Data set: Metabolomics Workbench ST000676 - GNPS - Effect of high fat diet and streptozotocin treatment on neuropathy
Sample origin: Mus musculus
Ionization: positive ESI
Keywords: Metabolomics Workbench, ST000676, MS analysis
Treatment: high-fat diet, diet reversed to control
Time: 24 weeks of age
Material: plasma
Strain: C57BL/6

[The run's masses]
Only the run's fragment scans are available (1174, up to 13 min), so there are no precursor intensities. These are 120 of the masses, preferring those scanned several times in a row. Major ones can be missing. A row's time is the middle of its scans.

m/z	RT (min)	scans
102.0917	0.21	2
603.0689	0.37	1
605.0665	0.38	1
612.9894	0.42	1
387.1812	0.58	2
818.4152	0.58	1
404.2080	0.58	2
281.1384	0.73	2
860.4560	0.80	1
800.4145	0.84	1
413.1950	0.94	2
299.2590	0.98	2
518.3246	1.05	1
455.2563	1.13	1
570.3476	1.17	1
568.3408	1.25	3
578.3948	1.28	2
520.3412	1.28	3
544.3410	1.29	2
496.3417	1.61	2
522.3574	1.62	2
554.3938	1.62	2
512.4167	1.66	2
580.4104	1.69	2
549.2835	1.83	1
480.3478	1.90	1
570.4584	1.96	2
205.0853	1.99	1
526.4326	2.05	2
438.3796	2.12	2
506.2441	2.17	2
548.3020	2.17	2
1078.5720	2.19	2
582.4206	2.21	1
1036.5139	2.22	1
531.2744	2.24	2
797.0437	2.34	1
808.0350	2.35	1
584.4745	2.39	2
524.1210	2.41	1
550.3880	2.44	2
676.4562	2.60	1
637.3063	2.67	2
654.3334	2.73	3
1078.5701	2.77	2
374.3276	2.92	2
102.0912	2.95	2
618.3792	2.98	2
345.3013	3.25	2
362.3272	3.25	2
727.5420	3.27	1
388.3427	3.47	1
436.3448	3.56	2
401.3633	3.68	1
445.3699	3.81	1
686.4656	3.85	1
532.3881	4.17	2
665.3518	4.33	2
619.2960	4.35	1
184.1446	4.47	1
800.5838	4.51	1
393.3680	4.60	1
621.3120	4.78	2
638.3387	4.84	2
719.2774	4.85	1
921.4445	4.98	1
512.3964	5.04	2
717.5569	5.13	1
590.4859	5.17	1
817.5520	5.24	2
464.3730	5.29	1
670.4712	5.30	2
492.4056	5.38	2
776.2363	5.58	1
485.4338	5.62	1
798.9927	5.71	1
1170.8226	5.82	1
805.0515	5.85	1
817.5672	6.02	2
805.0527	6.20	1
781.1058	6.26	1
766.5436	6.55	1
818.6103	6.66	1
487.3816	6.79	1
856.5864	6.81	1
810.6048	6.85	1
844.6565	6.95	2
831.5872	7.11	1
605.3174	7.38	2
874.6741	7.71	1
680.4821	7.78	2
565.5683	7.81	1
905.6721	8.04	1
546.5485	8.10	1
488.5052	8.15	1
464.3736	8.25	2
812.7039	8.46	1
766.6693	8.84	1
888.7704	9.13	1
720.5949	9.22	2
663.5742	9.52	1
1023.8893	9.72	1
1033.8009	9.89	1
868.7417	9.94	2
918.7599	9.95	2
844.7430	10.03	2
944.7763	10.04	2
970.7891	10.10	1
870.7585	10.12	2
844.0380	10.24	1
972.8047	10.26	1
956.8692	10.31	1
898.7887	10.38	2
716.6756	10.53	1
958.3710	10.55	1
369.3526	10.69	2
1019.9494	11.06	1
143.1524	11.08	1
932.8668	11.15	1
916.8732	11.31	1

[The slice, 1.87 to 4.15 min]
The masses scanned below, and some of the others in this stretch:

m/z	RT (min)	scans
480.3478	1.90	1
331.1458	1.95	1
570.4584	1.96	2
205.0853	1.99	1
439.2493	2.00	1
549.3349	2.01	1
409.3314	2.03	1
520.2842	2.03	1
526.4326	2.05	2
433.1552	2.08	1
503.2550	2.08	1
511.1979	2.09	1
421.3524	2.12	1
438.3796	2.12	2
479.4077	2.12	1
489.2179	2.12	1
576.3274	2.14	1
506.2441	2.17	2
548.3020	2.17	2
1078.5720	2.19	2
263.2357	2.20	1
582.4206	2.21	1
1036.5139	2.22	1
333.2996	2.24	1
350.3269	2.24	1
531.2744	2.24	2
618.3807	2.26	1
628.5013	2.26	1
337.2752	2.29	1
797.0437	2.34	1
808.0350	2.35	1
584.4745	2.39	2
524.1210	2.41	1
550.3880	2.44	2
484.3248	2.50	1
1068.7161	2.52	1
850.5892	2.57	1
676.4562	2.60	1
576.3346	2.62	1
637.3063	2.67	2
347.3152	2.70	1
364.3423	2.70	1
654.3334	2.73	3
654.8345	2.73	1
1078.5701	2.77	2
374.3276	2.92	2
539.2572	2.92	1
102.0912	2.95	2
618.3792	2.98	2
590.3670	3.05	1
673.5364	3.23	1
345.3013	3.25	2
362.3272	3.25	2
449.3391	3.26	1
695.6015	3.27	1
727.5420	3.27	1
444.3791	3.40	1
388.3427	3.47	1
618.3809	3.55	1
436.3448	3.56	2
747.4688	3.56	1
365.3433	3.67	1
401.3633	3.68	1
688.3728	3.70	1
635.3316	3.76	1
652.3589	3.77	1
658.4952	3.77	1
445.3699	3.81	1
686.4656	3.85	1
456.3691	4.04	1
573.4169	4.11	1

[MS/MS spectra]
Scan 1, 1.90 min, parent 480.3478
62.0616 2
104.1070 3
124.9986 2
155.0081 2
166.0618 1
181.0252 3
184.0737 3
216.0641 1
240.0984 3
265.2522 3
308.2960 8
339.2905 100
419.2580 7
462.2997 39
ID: Tentative composition C24H51NO6P+. Confidence 0.57.
Peaks: m/z 339.2905 C21H39O3+; m/z 308.2960 C20H38NO+

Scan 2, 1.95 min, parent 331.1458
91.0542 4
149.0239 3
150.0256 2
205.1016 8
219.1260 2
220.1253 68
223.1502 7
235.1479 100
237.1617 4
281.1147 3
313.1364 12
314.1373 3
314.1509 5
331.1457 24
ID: Formula candidates: C18H20FN2O3+, score 0.75. The first would be C18H19FN2O3 as [M+H]+. Assuming C18H20FN2O3+: assigned product ions: 313.1364 C18H18FN2O2+, 235.1479 C15H20FO+.

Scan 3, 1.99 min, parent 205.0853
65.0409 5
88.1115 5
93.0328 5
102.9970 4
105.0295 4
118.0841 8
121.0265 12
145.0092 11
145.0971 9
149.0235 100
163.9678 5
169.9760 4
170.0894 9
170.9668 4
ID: Tentatively Monobutyl phthalate, CCCCOC(=O)c1ccccc1C(=O)O (C12H14O4, [M+H-H2O]+). Confidence 0.65. Class: Benzene and substituted derivatives. A better scan would help confirm this.
Chance of each structure for C12H14O4 [M+H-H2O]+: Monobutyl phthalate, CCCCOC(=O)c1ccccc1C(=O)O: 65%; none of these: 35%
Peaks: m/z 149.0235 C8H5O3+ (C4H8 lost); m/z 93.0328 C6H5O+ (C6H8O2 lost)

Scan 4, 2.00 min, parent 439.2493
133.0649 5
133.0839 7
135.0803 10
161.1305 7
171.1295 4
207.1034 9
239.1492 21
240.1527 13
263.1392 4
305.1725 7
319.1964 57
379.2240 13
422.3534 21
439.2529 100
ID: Losses from the precursor: C2H4O2 to 379.2240.

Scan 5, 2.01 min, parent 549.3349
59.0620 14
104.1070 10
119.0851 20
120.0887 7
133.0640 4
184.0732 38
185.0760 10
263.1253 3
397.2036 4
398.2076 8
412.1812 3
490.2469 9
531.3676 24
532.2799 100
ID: Low-mass fragments fit 119.0851 C9H11+, 104.1070 C5H14NO+.

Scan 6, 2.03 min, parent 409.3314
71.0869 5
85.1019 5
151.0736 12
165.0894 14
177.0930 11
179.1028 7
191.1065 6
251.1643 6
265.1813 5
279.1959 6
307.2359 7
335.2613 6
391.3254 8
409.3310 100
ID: Tentative composition C25H45O4+. A better scan would help confirm this.

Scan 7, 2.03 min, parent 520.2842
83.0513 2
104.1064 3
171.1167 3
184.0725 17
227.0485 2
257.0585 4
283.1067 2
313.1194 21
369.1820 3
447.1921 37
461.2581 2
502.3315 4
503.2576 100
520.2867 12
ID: Losses from the precursor: NH3 to 503.2576. Formula candidates: C28H43NO6P+, score 0.26; C27H42N3O5S+, score 0.24.

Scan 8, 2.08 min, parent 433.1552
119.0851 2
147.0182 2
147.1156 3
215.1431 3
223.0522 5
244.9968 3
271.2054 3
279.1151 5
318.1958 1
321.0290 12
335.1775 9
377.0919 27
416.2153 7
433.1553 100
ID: Losses from the precursor: C4H8 to 377.0919, H3PO4 to 335.1775. Low-mass fragments fit 119.0851 C9H11+.

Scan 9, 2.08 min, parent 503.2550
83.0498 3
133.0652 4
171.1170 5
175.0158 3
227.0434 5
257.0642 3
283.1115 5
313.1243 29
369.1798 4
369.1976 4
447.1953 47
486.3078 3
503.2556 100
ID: Low-mass fragments fit 171.1170 C13H15+, 83.0498 C5H7O+.

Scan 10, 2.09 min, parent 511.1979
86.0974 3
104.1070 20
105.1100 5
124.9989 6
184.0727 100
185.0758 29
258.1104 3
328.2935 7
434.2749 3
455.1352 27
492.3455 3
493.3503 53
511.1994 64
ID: Losses from the precursor: C4H8 to 455.1352. Low-mass fragments fit 104.1070 C5H14NO+. Possible markers: 104.1070 (choline).

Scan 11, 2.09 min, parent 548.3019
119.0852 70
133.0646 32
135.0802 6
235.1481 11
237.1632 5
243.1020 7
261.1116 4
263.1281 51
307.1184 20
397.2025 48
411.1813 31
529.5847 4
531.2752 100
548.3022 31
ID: Tentative composition C33H42NO6+. Confidence 0.90.
Peaks: m/z 548.3022 C33H42NO6+ (precursor); m/z 531.2752 C33H39O6+ (NH3 lost); m/z 411.1813 C24H27O6+ (C9H15N lost); m/z 307.1184 C16H19O6+; m/z 263.1281 C15H19O4+; m/z 243.1020 C15H15O3+; m/z 237.1632 C18H21+; m/z 235.1481 C18H19+; m/z 135.0802 C9H11O+; m/z 133.0646 C9H9O+; m/z 119.0852 C9H11+

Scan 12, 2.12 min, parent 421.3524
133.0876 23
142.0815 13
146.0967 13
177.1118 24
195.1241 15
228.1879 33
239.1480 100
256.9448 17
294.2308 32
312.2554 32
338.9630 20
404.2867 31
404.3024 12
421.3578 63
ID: Low-mass fragments fit 146.0967 C10H12N+.

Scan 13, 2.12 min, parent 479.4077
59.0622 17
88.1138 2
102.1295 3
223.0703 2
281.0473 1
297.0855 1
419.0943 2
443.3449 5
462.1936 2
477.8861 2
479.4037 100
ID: Composition C25H55N2O6+; not identified further. Another ion of the same compound would help confirm this.

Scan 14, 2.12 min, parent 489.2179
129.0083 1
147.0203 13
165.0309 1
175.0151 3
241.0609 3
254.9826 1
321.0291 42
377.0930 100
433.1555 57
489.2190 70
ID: Tentative composition C23H39O7P2+. Another ion of the same compound would help confirm this. Confidence 0.79.
Peaks: m/z 489.2190 C23H39O7P2+ (precursor); m/z 433.1555 C19H31O7P2+ (C4H8 lost); m/z 377.0930 C15H23O7P2+ (C8H16 lost); m/z 321.0291 C11H15O7P2+ (C12H24 lost); m/z 147.0203 C5H8O3P+

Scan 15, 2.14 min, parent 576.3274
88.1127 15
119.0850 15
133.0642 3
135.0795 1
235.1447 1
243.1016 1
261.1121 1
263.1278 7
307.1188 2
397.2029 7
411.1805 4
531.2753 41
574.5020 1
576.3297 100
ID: Low-mass fragments fit 119.0850 C9H11+, 88.1127 C5H14N+.

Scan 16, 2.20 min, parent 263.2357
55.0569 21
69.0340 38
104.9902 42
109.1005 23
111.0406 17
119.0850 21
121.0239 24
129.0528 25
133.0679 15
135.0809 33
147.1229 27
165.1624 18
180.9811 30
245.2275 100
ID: Composition C18H31O+; not identified further. A better scan would help confirm this.

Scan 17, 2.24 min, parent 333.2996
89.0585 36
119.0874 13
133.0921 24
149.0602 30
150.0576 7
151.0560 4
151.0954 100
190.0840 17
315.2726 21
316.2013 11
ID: Ion C19H41O4+, likely [M+H]+ of C19H40O4; structure open. Confidence 0.90. Class: Organooxygen compounds. A better scan would help confirm this.
Chance of each structure for C19H40O4 [M+H]+: 2-[2-(2-tridecoxyethoxy)ethoxy]ethanol, CCCCCCCCCCCCCOCCOCCOCCO: 37%; 2-[2-[2-(11-methyldodecoxy)ethoxy]ethoxy]ethanol, CC(C)CCCCCCCCCCOCCOCCOCCO: 4%; none of these: 59%
Peaks: m/z 151.0954 C6H15O4+ (C13H26 lost)

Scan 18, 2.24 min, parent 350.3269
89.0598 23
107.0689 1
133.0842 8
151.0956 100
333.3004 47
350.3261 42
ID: Comes out with scan 17, and together they fit one molecule, C19H40O4, as [M+H]+ there and [M+NH4]+ here. [M+NH4]+ of C19H40O4; a weak lead is 2-[2-(2-tridecoxyethoxy)ethoxy]ethanol, CCCCCCCCCCCCCOCCOCCOCCO or something close to it. Confidence 0.51. Class: Organooxygen compounds.
Peaks: m/z 350.3261 C19H44NO4+ (precursor); m/z 333.3004 C19H41O4+ (NH3 lost); m/z 151.0956 C6H15O4+ (C13H29N lost)

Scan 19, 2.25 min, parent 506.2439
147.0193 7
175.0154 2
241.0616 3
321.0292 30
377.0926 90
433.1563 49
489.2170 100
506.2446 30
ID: Ion C23H42NO7P2+, likely [M+NH4]+ of C23H38O7P2; structure open. Confidence 0.81.
Chance of each structure for C23H38O7P2 [M+NH4]+: CC(C)(C)c1cc(C(C)(C)C)c(OP2OCC3(CO2)COP(=O)(O)OC3)c(C(C)(C)C)c1 (in silico): 18%; none of these: 82%
Peaks: m/z 506.2446 C23H42NO7P2+ (precursor); m/z 489.2170 C23H39O7P2+ (NH3 lost); m/z 433.1563 C19H31O7P2+ (C4H11N lost); m/z 377.0926 C15H23O7P2+ (C8H19N lost); m/z 321.0292 C11H15O7P2+ (C12H27N lost); m/z 147.0193 C5H8O3P+

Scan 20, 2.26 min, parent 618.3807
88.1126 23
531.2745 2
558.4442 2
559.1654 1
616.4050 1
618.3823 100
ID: Low-mass fragments fit 88.1126 C5H14N+. Formula candidates: C38H52NO6+, score 0.08.

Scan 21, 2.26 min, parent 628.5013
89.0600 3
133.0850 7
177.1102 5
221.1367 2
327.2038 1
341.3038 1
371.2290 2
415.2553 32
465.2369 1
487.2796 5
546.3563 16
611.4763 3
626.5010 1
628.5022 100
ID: Ion C32H70NO10+, likely [M+NH4]+ of C32H66O10; structure open. Confidence 0.85. Class: Organooxygen compounds.
Chance of each structure for C32H66O10 [M+NH4]+: CCCCCCCCCCCCCCOCCOCCOCCOCCOCCOCCOCCOCCOCCO: 44%; CCCCCCCCCCCCC(C)OCCOCCOCCOCCOCCOCCOCCOCCOCCO (in silico): 3%; none of these: 53%
Peaks: m/z 628.5022 C32H70NO10+ (precursor); m/z 611.4763 C32H67O10+ (NH3 lost); m/z 415.2553 C18H39O10+; m/z 371.2290 C16H35O9+; m/z 221.1367 C10H21O5+; m/z 133.0850 C6H13O3+; m/z 89.0600 C4H9O2+

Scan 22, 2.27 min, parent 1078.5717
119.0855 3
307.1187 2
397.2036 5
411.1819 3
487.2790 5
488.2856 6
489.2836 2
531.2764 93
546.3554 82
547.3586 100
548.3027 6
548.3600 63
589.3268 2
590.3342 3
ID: Tentative composition C66H80NO12+. Another ion of the same compound would help confirm this. Much of the strong signal is not assigned to this ion.

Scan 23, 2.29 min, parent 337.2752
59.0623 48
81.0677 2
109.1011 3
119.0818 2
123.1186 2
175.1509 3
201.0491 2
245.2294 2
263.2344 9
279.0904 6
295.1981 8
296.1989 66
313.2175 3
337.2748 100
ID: Tentative composition C21H37O3+.

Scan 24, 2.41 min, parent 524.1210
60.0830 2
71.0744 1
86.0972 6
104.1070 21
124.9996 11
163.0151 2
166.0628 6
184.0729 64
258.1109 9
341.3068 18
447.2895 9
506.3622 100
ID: Low-mass fragments fit 104.1070 C5H14NO+, 86.0972 C5H12N+. Possible markers: 104.1070 (choline).

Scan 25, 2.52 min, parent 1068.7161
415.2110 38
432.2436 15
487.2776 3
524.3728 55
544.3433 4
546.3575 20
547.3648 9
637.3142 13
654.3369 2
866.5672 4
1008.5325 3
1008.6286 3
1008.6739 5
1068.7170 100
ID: Tentative composition C50H108N3O16P2+. Another ion of the same compound would help confirm this.

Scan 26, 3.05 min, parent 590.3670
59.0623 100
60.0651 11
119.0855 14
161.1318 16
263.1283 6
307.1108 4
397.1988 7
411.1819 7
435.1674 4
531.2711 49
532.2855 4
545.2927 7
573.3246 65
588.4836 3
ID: Low-mass fragments fit 161.1318 C12H17+, 119.0855 C9H11+.

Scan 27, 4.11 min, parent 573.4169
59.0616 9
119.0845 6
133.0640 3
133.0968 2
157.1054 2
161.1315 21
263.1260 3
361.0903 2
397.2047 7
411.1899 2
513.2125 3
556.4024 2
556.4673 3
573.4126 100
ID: Tentative composition C35H57O6+. Confidence 0.58.
Chance of each structure for C35H56O6 [M+H]+: 22-Dehydroclerosterol glucoside, C=C(C)C(C=CC(C)C1CCC2C3CC=C4CC(OC5OC(CO)C(O)C(O)C5O)CCC4(C)C3CCC12C)CC: 15%; CCC(C(C)C)C(OC(C)=O)C(OC(C)=O)C(C)C1CCC2C3CC=C4CC(OC(C)=O)CCC4(C)C3CCC12C: 6%; CCCCC1CCC2(CCC(C)C(CC=C(C)C=CC(O)C(C)C=CC(=O)O)O2)OC1C=CC(C)=CCC(O)CC: 3%; none of these: 76%
Peaks: m/z 573.4126 C35H57O6+ (precursor); m/z 263.1260 C15H19O4+; m/z 161.1315 C12H17+; m/z 133.0640 C9H9O+; m/z 119.0845 C9H11+

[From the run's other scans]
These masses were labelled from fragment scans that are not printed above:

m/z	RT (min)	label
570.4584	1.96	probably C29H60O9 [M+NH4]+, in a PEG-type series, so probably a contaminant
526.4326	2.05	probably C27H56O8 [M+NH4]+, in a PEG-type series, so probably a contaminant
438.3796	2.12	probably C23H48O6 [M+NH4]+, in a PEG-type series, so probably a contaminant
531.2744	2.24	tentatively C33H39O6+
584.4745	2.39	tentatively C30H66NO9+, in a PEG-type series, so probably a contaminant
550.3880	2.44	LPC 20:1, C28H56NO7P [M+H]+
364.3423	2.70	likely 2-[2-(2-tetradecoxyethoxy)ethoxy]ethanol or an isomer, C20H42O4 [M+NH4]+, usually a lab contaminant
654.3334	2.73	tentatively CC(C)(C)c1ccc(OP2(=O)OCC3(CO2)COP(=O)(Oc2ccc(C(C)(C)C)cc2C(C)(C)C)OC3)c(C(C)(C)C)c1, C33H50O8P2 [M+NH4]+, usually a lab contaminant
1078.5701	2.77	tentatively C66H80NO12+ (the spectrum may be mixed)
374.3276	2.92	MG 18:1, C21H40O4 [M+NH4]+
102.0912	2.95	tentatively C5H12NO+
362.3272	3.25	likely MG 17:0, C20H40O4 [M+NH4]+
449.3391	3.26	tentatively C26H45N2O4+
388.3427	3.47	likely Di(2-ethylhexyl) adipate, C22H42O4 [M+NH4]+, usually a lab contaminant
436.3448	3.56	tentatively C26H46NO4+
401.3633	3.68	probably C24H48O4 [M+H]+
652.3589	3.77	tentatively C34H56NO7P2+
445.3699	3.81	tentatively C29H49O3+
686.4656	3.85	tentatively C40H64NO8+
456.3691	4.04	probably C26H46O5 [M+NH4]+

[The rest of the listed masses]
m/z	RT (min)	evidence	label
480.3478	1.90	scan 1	tentatively C24H51NO6P+
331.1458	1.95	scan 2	no label
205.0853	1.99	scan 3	tentatively Monobutyl phthalate, C12H14O4 [M+H-H2O]+, usually a lab contaminant
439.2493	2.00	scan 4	no label
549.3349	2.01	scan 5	no label
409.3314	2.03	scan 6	tentatively C25H45O4+
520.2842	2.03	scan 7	no label
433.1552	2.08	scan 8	no label
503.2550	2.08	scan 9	no label
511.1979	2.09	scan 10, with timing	probably [M+Na]+ of the molecule that gives 506.2441 (C23H38O7P2)
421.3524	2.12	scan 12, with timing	probably [M+H]+ of the molecule that gives 438.3796 (C23H48O6), in a PEG-type series, so probably a contaminant
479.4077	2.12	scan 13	probably C25H55N2O6+
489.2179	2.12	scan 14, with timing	probably [M+H]+ of the molecule that gives 506.2441 (C23H38O7P2)
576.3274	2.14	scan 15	no label
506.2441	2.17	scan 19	probably C23H38O7P2 [M+NH4]+
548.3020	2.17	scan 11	tentatively C33H42NO6+
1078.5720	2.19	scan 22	tentatively C66H80NO12+ (the spectrum may be mixed)
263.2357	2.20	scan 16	probably C18H31O+
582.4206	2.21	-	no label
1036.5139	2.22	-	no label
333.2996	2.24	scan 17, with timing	probably [M+H]+ of the molecule that gives 350.3269 (tentatively 2-[2-(2-tridecoxyethoxy)ethoxy]ethanol or an isomer), usually a lab contaminant
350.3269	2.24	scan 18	tentatively 2-[2-(2-tridecoxyethoxy)ethoxy]ethanol or an isomer, C19H40O4 [M+NH4]+, usually a lab contaminant
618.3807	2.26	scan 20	no label
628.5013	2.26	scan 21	probably C32H66O10 [M+NH4]+, in a PEG-type series, so probably a contaminant
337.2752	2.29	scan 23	tentatively C21H37O3+
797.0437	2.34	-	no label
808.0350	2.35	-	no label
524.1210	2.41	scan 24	no label
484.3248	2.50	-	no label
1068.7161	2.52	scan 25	tentatively C50H108N3O16P2+
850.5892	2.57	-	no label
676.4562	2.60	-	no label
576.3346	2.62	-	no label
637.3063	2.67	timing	probably [M+H]+ of the molecule that gives 654.3334 (C33H50O8P2), usually a lab contaminant
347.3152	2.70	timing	probably [M+H]+ of the molecule that gives 364.3423 (likely 2-[2-(2-tetradecoxyethoxy)ethoxy]ethanol or an isomer), usually a lab contaminant
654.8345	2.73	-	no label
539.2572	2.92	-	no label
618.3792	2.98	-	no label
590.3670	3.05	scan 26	no label
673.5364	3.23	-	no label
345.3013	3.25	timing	probably [M+H]+ of the molecule that gives 362.3272 (likely MG 17:0)
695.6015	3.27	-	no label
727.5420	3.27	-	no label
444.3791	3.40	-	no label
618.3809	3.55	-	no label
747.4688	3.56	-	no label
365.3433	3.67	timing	probably [M+H-2H2O]+ of the molecule that gives 401.3633 (C24H48O4)
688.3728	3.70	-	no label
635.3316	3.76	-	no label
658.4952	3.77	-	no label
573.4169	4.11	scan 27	tentatively C35H57O6+

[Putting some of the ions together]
- At 2.12 min, 2 masses probably come from one molecule, C23H48O6, in a PEG-type series, so probably a contaminant: 438.3796 [M+NH4]+ and 421.3524 [M+H]+.
- At 2.17 min, 3 masses probably come from one molecule, C23H38O7P2: 506.2441 [M+NH4]+, 489.2179 [M+H]+ and 511.1979 [M+Na]+.
- At 2.24 min, 2 masses probably come from one molecule, tentatively 2-[2-(2-tridecoxyethoxy)ethoxy]ethanol or an isomer (C19H40O4), usually a lab contaminant: 350.3269 [M+NH4]+ and 333.2996 [M+H]+.
- At 2.70 min, 2 masses probably come from one molecule, likely 2-[2-(2-tetradecoxyethoxy)ethoxy]ethanol or an isomer (C20H42O4), usually a lab contaminant: 364.3423 [M+NH4]+ and 347.3152 [M+H]+.
- At 2.73 min, 2 masses probably come from one molecule, tentatively CC(C)(C)c1ccc(OP2(=O)OCC3(CO2)COP(=O)(Oc2ccc(C(C)(C)C)cc2C(C)(C)C)OC3)c(C(C)(C)C)c1 (C33H50O8P2), usually a lab contaminant: 654.3334 [M+NH4]+ and 637.3063 [M+H]+.
- At 3.25 min, 2 masses probably come from one molecule, likely MG 17:0 (C20H40O4): 362.3272 [M+NH4]+ and 345.3013 [M+H]+.
- At 3.68 min, 2 masses probably come from one molecule, C24H48O4: 401.3633 [M+H]+ and 365.3433 [M+H-2H2O]+.